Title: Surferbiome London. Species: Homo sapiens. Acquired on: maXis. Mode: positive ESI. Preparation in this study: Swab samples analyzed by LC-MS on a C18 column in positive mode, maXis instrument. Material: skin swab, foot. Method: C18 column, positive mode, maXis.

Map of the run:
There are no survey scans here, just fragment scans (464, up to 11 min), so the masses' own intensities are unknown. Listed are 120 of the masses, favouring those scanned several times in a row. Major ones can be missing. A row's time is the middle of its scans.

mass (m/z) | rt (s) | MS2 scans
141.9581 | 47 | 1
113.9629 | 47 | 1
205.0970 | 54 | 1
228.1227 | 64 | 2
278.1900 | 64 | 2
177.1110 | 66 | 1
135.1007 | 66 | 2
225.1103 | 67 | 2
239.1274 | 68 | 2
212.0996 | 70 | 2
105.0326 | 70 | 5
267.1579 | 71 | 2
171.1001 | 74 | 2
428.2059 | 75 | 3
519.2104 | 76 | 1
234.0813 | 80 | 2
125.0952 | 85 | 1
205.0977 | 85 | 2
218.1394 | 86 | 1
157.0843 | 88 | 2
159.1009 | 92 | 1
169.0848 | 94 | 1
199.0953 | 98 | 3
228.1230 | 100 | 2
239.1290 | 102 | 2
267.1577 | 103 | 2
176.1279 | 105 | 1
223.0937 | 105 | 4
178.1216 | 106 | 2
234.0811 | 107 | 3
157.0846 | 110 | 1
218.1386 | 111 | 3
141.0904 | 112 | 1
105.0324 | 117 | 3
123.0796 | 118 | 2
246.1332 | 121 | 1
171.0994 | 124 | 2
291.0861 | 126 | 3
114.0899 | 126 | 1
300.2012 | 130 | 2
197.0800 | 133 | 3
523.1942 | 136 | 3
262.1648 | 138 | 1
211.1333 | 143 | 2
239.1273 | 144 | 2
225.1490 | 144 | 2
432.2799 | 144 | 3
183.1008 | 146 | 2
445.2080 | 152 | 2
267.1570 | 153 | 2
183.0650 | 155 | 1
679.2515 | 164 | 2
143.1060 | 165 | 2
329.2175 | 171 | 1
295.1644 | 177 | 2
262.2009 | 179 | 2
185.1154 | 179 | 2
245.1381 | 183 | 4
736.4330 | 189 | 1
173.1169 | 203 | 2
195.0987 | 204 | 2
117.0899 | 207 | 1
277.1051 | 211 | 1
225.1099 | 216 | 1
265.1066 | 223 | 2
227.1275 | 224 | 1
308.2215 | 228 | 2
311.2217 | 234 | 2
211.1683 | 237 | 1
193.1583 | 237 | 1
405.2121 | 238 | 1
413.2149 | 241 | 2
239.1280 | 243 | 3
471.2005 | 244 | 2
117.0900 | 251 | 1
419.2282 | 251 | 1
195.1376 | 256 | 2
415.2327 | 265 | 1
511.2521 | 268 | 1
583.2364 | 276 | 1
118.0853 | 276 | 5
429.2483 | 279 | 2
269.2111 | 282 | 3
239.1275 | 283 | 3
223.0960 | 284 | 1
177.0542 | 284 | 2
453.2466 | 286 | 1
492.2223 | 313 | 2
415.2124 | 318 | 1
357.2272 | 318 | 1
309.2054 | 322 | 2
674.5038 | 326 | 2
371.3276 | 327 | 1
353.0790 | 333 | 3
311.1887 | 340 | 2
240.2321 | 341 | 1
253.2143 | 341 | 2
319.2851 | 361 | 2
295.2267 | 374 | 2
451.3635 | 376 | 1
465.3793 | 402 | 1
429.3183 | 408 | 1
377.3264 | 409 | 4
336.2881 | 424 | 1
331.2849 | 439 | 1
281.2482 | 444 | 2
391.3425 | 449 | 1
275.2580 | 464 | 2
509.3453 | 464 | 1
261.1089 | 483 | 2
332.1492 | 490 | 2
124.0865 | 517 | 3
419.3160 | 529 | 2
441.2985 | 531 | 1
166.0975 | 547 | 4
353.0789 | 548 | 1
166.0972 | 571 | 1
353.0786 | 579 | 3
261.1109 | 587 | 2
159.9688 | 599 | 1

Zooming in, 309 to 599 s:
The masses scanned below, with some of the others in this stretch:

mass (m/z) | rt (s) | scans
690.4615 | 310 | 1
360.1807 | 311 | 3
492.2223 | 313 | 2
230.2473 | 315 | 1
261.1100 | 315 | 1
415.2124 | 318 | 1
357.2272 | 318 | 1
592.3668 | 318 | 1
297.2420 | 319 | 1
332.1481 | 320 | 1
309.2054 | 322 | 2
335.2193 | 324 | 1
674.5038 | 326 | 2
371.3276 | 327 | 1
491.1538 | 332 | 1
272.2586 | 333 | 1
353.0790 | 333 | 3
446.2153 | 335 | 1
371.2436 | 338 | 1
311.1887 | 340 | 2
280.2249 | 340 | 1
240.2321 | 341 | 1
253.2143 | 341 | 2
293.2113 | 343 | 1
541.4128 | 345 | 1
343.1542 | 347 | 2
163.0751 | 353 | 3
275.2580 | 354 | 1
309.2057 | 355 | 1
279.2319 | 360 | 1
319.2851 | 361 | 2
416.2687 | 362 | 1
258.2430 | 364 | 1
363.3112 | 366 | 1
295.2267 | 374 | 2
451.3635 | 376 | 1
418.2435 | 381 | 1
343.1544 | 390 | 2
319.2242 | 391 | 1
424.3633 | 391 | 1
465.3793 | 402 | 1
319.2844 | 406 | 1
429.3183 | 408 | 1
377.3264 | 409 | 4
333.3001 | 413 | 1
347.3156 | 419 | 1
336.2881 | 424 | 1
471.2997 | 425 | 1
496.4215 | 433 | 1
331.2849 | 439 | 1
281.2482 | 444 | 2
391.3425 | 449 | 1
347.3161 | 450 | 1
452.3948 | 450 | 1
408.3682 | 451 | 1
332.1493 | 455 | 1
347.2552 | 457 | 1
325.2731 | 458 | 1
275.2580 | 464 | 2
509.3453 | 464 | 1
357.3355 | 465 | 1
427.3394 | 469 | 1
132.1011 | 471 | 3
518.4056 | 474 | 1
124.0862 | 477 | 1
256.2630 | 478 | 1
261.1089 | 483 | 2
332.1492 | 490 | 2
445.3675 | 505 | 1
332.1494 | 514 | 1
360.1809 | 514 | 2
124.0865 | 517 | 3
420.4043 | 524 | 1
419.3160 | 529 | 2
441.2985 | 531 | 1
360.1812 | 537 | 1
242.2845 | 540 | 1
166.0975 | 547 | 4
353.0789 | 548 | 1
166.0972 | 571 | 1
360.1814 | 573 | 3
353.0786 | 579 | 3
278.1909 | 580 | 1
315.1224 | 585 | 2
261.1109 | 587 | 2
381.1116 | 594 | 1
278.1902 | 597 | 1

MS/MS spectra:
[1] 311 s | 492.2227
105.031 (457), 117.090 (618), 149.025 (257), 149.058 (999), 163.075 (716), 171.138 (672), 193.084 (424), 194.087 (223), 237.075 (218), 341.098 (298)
Ion formula probably C25H34NO9+. Another ion of the same compound would help confirm this.
Fragment ions:
237.075 = C12H13O5+
193.084 = C11H13O3+
171.138 = C10H19O2+
163.075 = C10H11O2+
117.090 = C6H13O2+

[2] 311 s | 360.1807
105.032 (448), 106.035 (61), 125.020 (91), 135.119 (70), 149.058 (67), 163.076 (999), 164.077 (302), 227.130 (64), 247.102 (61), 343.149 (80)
The ion is C20H26NO5+.

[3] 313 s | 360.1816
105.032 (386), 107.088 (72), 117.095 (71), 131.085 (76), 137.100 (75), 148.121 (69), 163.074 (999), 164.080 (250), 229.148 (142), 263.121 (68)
Ion formula probably C20H26NO5+.
Fragment ions:
163.074 = C10H11O2+ (C10H15NO3 lost)
131.085 = C10H11+

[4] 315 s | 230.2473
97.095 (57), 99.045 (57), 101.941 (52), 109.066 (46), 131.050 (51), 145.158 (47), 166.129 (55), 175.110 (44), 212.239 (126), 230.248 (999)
Ion formula probably C14H32NO+. A better scan would help confirm this.

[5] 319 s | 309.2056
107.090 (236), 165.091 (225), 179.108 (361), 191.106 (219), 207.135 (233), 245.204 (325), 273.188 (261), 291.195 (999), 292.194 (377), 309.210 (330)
Ion formula probably C18H29O4+. Much of the strong signal is not assigned to this ion.

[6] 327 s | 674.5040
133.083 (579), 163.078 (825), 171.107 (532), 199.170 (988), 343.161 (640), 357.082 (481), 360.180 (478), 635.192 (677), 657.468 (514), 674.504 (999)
Ion formula probably C33H72NO12+. This spectrum alone may not be enough to confirm it. Much of the strong signal is not assigned to this ion.

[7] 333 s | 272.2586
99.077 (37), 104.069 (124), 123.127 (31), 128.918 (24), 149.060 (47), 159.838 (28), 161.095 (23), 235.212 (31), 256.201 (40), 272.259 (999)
Ion formula probably C16H34NO2+.

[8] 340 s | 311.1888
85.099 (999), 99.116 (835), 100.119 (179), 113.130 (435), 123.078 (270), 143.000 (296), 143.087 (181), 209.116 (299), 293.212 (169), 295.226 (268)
Small ions: 99.116 C7H15+. No confident formula. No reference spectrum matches.

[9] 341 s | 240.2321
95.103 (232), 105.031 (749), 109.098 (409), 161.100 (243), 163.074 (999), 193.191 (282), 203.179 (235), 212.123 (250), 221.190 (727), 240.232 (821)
Ion formula probably C15H30NO+. Much of the strong signal is not assigned to this ion.

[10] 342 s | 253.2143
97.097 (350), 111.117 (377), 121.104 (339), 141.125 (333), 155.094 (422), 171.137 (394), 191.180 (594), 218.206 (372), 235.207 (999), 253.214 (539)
No confident formula. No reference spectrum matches.

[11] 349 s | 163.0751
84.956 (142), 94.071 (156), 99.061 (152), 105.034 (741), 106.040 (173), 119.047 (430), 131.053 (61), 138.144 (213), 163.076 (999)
The ion is C10H11O2+. A better scan would help confirm this.

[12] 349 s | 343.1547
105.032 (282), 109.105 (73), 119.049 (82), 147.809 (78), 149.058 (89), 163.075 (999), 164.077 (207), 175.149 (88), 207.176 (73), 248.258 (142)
Likely Di(propylene glycol) dibenzoate, CC(COCC(C)OC(=O)c1ccccc1)OC(=O)c1ccccc1 or a close isomer (C20H22O5, [M+H]+).
Candidates for C20H22O5 [M+H]+, with the chance of each:
Di(propylene glycol) dibenzoate, CC(COCC(C)OC(=O)c1ccccc1)OC(=O)c1ccccc1 (43%)
3-(3-benzoyloxypropoxy)propyl benzoate, O=C(OCCCOCCCOC(=O)c1ccccc1)c1ccccc1 (8%)
2-(2-benzoyloxypropoxy)propyl benzoate, CC(COC(=O)c1ccccc1)OCC(C)OC(=O)c1ccccc1 (8%)
none of these (41%)
Fragment ions:
163.075 = C10H11O2+ (C10H12O3 lost)
149.058 = C9H9O2+ (C11H14O3 lost)
119.049 = C8H7O+

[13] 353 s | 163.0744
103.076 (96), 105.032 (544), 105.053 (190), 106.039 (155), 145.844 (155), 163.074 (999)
Ion formula probably C10H11O2+. A better scan would help confirm this.

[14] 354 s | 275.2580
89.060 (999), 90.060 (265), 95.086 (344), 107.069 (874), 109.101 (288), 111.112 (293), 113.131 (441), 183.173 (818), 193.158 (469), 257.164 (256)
Ion formula probably C16H35O3+. Much of the strong signal is not assigned to this ion.

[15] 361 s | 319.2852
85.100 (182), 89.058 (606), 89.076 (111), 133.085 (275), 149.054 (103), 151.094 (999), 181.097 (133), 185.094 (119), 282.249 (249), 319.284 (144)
Ion formula probably C18H39O4+. Much of the strong signal is not assigned to this ion.

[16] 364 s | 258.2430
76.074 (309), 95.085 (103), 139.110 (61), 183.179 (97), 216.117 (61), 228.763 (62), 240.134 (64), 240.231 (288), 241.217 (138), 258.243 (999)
C15H32NO2+; most likely C15H31NO2 as [M+H]+. No structure assigned.

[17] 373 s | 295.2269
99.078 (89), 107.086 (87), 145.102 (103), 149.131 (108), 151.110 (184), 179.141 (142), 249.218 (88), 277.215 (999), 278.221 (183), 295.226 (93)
The ion is C18H31O3+.
Fragment ions:
295.226 = C18H31O3+ (precursor)
278.221 = C18H30O2+•
277.215 = C18H29O2+ (H2O lost)
107.086 = C8H11+ (C10H20O3 lost)

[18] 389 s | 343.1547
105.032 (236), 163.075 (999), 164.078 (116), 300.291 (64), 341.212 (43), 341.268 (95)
Tentatively Di(propylene glycol) dibenzoate, CC(COCC(C)OC(=O)c1ccccc1)OC(=O)c1ccccc1 (C20H22O5, [M+H]+). A better scan would help confirm this.
Candidates for C20H22O5 [M+H]+, with the chance of each:
Di(propylene glycol) dibenzoate, CC(COCC(C)OC(=O)c1ccccc1)OC(=O)c1ccccc1 (50%)
2-(2-benzoyloxypropoxy)propyl benzoate, CC(COC(=O)c1ccccc1)OCC(C)OC(=O)c1ccccc1 (9%)
3-(3-benzoyloxypropoxy)propyl benzoate, O=C(OCCCOCCCOC(=O)c1ccccc1)c1ccccc1 (6%)
none of these (35%)
Fragment ions:
163.075 = C10H11O2+ (C10H12O3 lost)

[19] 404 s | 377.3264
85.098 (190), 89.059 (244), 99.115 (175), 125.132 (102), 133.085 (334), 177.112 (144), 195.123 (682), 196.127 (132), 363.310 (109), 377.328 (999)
Candidate ion formulas, none certain: C21H45O5+ 0.54. If right, neutral C21H44O5, [M+H]+. If C21H45O5+: fragment formulas: 363.310 C20H43O5+, 195.123 C8H19O5+, 125.132 C9H17+. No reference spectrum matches.

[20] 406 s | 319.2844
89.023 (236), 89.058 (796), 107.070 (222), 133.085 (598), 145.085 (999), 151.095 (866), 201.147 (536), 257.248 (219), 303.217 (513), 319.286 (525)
Small ions: 107.070 C4H11O3+, 89.023 C3H5O3+. No confident formula. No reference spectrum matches.

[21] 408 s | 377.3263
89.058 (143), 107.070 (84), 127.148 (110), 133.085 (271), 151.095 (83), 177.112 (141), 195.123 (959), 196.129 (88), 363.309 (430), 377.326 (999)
Ion formula probably C21H45O5+.

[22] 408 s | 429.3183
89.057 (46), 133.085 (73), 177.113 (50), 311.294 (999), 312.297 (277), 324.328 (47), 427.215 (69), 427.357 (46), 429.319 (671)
[M+Na]+ of C22H46O6; a weak lead is Laureth-5, CCCCCCCCCCCCOCCOCCOCCOCCOCCO or something close to it. Another ion of the same compound would help confirm this.
Fragment ions:
429.319 = C22H46NaO6+ (precursor)
311.294 = C20H39O2+

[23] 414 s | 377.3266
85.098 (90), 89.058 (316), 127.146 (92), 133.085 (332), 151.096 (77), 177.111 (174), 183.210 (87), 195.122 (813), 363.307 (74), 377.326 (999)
C21H45O5+; most likely C21H44O5 as [M+H]+. No structure assigned. Class: Organooxygen compounds.
Candidates for C21H44O5 [M+H]+, with the chance of each:
2-[2-[2-(2-tridecoxyethoxy)ethoxy]ethoxy]ethanol, CCCCCCCCCCCCCOCCOCCOCCOCCO (43%)
2-[2-[2-[2-(11-methyldodecoxy)ethoxy]ethoxy]ethoxy]ethanol, CC(C)CCCCCCCCCCOCCOCCOCCOCCO (5%)
none of these (52%)
Fragment ions:
377.326 = C21H45O5+ (precursor)
363.307 = C20H43O5+ (CH2 lost)
195.122 = C8H19O5+ (C13H26 lost)
183.210 = C13H27+ (C8H18O5 lost)
151.096 = C6H15O4+

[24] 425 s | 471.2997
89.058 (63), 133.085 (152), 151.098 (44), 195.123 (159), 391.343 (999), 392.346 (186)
Mass differences fit SO3 to 391.343. Candidate ion formulas, none certain: C22H49O6P2+ 0.14. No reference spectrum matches.

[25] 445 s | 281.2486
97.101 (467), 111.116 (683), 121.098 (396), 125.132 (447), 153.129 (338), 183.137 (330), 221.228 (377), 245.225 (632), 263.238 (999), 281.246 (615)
The ion is C18H33O2+.

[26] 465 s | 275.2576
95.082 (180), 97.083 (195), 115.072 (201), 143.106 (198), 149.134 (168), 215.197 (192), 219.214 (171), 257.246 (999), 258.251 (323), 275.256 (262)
Ion formula probably C16H35O3+. A better scan would help confirm this. Much of the strong signal is not assigned to this ion.

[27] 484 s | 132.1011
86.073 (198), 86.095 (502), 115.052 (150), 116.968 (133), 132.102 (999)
[M+H]+ of C6H13NO2; a weak lead is Leucine, CC(C)CC(N)C(=O)O or something close to it. Class: Carboxylic acids and derivatives. A better scan would help confirm this.
Fragment ions:
132.102 = C6H14NO2+ (precursor)
86.095 = C5H12N+ (CH2O2 lost)

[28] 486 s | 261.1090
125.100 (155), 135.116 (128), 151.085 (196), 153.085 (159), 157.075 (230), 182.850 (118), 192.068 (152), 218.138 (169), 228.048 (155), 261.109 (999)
Ion formula probably C13H18NaO4+. Another ion of the same compound would help confirm this.

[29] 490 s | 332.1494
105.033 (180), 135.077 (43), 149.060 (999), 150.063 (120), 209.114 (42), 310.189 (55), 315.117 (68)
Ion formula probably C18H22NO5+. A better scan would help confirm this.
Fragment ions:
149.060 = C9H9O2+ (C9H13NO3 lost)
105.033 = C7H5O+

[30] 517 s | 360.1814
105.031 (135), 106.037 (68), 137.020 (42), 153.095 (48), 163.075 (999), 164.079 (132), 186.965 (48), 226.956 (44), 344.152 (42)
Ion formula probably C20H26NO5+. A better scan would help confirm this.
Fragment ions:
163.075 = C10H11O2+ (C10H15NO3 lost)

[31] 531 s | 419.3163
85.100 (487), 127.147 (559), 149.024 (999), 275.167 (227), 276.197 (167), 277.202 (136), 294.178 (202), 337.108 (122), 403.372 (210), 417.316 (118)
The ion is C26H43O4+.
Candidates for C26H42O4 [M+H]+, with the chance of each:
Diisononyl phthalate, CC(C)CCCCCCOC(=O)c1ccccc1C(=O)OCCCCCCC(C)C (24%)
Octyl decyl phthalate, CCCCCCCCCCOC(=O)c1ccccc1C(=O)OCCCCCCCC (6%)
Bis(3,5,5-trimethylhexyl) phthalate, CC(CCOC(=O)c1ccccc1C(=O)OCCC(C)CC(C)(C)C)CC(C)(C)C (4%)
bis(4,5-dimethylheptyl) benzene-1,2-dicarboxylate, CCC(C)C(C)CCCOC(=O)c1ccccc1C(=O)OCCCC(C)C(C)CC (4%)
bis(3,4,4-trimethylhexyl) benzene-1,2-dicarboxylate, CCC(C)(C)C(C)CCOC(=O)c1ccccc1C(=O)OCCC(C)C(C)(C)CC (3%)
none of these (59%)
Fragment ions:
149.024 = C8H5O3+
127.147 = C9H19+
85.100 = C6H13+

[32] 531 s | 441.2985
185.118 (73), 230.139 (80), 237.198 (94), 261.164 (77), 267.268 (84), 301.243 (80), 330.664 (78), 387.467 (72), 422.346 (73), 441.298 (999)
The ion is C26H42NaO4+. Another ion of the same compound would help confirm this.

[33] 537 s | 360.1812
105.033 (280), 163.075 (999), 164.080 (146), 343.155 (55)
Ion formula probably C20H26NO5+. A better scan would help confirm this.
Fragment ions:
163.075 = C10H11O2+ (C10H15NO3 lost)
105.033 = C7H5O+

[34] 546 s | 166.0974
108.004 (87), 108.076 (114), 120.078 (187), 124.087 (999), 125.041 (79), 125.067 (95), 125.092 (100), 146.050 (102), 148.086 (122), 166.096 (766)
C8H12N3O+; most likely C8H11N3O as [M+H]+. No structure assigned. A better scan would help confirm this.
Fragment ions:
166.096 = C8H12N3O+ (precursor)
148.086 = C8H10N3+ (H2O lost)
124.087 = C6H10N3+ (C2H2O lost)

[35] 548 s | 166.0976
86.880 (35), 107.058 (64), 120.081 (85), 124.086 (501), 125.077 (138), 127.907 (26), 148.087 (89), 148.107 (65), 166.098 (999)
C8H12N3O+; most likely C8H11N3O as [M+H]+. No structure assigned. A better scan would help confirm this.
Candidates for C8H11N3O [M+H]+, with the chance of each:
N-(2,4-diaminophenyl)acetamide, CC(=O)Nc1ccc(N)cc1N (10%)
none of these (90%)
Fragment ions:
166.098 = C8H12N3O+ (precursor)
148.087 = C8H10N3+ (H2O lost)
124.086 = C6H10N3+ (C2H2O lost)

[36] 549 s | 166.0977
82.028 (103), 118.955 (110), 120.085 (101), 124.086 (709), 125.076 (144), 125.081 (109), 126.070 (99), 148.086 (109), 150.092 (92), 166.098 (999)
Ion formula probably C8H12N3O+.
Candidates for C8H11N3O [M+H]+, with the chance of each:
CC(=O)Nc1c(N)cccc1N (in silico) (4%)
CC(=O)Nc1ccc(C)c(N)n1 (in silico) (3%)
CC(=O)Nc1nc(N)ccc1C (in silico) (3%)
none of these (90%)
Fragment ions:
166.098 = C8H12N3O+ (precursor)
148.086 = C8H10N3+ (H2O lost)
124.086 = C6H10N3+ (C2H2O lost)
82.028 = C4H4NO+ (C4H8N2 lost)

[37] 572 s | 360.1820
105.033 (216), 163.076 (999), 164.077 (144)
Likely Di(propylene glycol) dibenzoate, CC(COCC(C)OC(=O)c1ccccc1)OC(=O)c1ccccc1 or a close isomer (C20H22O5, [M+NH4]+). A better scan would help confirm this.
Candidates for C20H22O5 [M+NH4]+, with the chance of each:
Di(propylene glycol) dibenzoate, CC(COCC(C)OC(=O)c1ccccc1)OC(=O)c1ccccc1 (46%)
2-(2-benzoyloxypropoxy)propyl benzoate, CC(COC(=O)c1ccccc1)OCC(C)OC(=O)c1ccccc1 (19%)
2-(1-benzoyloxypropan-2-yloxy)propyl benzoate, CC(COC(=O)c1ccccc1)OC(C)COC(=O)c1ccccc1 (9%)
3-(3-benzoyloxypropoxy)propyl benzoate, O=C(OCCCOCCCOC(=O)c1ccccc1)c1ccccc1 (8%)
none of these (18%)
Fragment ions:
163.076 = C10H11O2+ (C10H15NO3 lost)
105.033 = C7H5O+

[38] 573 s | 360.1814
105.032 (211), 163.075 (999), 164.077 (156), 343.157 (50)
Ion formula probably C20H26NO5+. A better scan would help confirm this.
Fragment ions:
163.075 = C10H11O2+ (C10H15NO3 lost)
105.032 = C7H5O+

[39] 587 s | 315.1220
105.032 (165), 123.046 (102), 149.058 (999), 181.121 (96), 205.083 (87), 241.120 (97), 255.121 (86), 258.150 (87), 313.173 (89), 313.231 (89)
C18H19O5+; most likely C18H18O5 as [M+H]+. No structure assigned. A better scan would help confirm this.
Candidates for C18H18O5 [M+H]+, with the chance of each:
Diethylene glycol dibenzoate, O=C(OCCOCCOC(=O)c1ccccc1)c1ccccc1 (31%)
none of these (69%)
Fragment ions:
241.120 = C16H17O2+ (C2H2O3 lost)
149.058 = C9H9O2+ (C9H10O3 lost)
105.032 = C7H5O+

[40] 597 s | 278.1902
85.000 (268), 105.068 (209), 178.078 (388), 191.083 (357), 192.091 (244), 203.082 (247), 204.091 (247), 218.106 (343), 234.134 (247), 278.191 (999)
The ion is C20H24N+. Much of the strong signal is not assigned to this ion.

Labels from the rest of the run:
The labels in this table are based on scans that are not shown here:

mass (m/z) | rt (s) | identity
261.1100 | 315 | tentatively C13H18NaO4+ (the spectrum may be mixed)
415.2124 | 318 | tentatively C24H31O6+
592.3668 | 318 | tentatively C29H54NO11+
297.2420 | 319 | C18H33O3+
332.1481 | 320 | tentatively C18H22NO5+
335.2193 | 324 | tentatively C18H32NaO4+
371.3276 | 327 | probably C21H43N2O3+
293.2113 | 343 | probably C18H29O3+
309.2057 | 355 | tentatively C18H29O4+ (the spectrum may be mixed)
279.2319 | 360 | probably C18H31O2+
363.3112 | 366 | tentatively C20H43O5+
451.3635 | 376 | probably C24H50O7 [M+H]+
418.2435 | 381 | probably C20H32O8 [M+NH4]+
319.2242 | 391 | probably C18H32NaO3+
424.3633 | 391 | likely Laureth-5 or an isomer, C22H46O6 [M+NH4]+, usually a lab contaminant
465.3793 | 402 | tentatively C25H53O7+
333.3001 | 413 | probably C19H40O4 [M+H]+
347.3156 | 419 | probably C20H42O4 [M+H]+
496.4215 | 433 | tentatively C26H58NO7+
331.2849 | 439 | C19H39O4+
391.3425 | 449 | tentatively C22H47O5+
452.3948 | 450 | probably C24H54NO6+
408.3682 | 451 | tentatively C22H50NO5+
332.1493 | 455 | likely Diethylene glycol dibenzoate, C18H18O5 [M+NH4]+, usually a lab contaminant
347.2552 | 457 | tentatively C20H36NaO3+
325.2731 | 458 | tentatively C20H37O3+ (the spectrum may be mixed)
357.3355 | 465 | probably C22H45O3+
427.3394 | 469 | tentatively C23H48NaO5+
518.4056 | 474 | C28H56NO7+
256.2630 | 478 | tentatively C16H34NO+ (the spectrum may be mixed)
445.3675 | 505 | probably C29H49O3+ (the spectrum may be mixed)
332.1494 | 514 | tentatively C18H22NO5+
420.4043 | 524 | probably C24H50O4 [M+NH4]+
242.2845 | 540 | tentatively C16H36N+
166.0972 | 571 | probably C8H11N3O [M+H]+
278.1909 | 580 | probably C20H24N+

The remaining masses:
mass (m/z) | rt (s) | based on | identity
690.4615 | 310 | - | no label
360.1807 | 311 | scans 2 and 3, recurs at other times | probably C20H26NO5+ (perhaps background, or a peak's tail)
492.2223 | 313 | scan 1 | tentatively C25H34NO9+
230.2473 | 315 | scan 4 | tentatively C14H32NO+
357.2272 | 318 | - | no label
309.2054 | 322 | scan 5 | tentatively C18H29O4+ (the spectrum may be mixed)
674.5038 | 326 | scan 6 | tentatively C33H72NO12+ (the spectrum may be mixed)
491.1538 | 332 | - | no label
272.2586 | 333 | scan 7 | tentatively C16H34NO2+
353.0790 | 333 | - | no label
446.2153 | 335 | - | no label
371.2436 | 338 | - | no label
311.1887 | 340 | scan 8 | no label
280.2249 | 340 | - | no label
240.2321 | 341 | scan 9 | tentatively C15H30NO+ (the spectrum may be mixed)
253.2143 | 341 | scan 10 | no label
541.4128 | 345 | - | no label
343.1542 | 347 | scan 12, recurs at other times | likely Di(propylene glycol) dibenzoate or an isomer, C20H22O5 [M+H]+, usually a lab contaminant (perhaps background, or a peak's tail)
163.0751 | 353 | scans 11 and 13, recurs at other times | probably C10H11O2+ (perhaps background, or a peak's tail)
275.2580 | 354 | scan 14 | tentatively C16H35O3+ (the spectrum may be mixed)
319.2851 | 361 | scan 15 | tentatively C18H39O4+ (the spectrum may be mixed)
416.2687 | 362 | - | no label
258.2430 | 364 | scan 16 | probably C15H31NO2 [M+H]+
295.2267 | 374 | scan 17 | C18H31O3+
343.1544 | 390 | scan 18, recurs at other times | tentatively Di(propylene glycol) dibenzoate, C20H22O5 [M+H]+, usually a lab contaminant (perhaps background, or a peak's tail)
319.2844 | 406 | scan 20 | no label
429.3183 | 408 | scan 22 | tentatively Laureth-5 or an isomer, C22H46O6 [M+Na]+, usually a lab contaminant
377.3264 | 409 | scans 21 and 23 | probably C21H44O5 [M+H]+
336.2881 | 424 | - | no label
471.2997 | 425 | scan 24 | no label
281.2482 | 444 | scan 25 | probably C18H33O2+
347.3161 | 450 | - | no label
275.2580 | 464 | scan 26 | tentatively C16H35O3+ (the spectrum may be mixed)
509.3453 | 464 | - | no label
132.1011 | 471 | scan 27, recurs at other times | tentatively Leucine or an isomer, C6H13NO2 [M+H]+ (perhaps background, or a peak's tail)
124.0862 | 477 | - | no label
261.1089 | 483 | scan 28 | tentatively C13H18NaO4+
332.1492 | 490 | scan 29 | tentatively C18H22NO5+
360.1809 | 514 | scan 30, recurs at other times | tentatively C20H26NO5+ (perhaps background, or a peak's tail)
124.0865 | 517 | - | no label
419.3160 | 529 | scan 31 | C26H43O4+
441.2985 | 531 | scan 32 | probably C26H42NaO4+
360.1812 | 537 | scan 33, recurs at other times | tentatively C20H26NO5+ (perhaps background, or a peak's tail)
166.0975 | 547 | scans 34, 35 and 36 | probably C8H11N3O [M+H]+
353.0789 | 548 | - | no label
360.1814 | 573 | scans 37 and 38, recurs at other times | likely Di(propylene glycol) dibenzoate or an isomer, C20H22O5 [M+NH4]+, usually a lab contaminant (perhaps background, or a peak's tail)
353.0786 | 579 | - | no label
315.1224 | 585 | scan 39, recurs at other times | probably C18H18O5 [M+H]+ (perhaps background, or a peak's tail)
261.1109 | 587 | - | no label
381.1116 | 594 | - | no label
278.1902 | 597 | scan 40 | probably C20H24N+ (the spectrum may be mixed)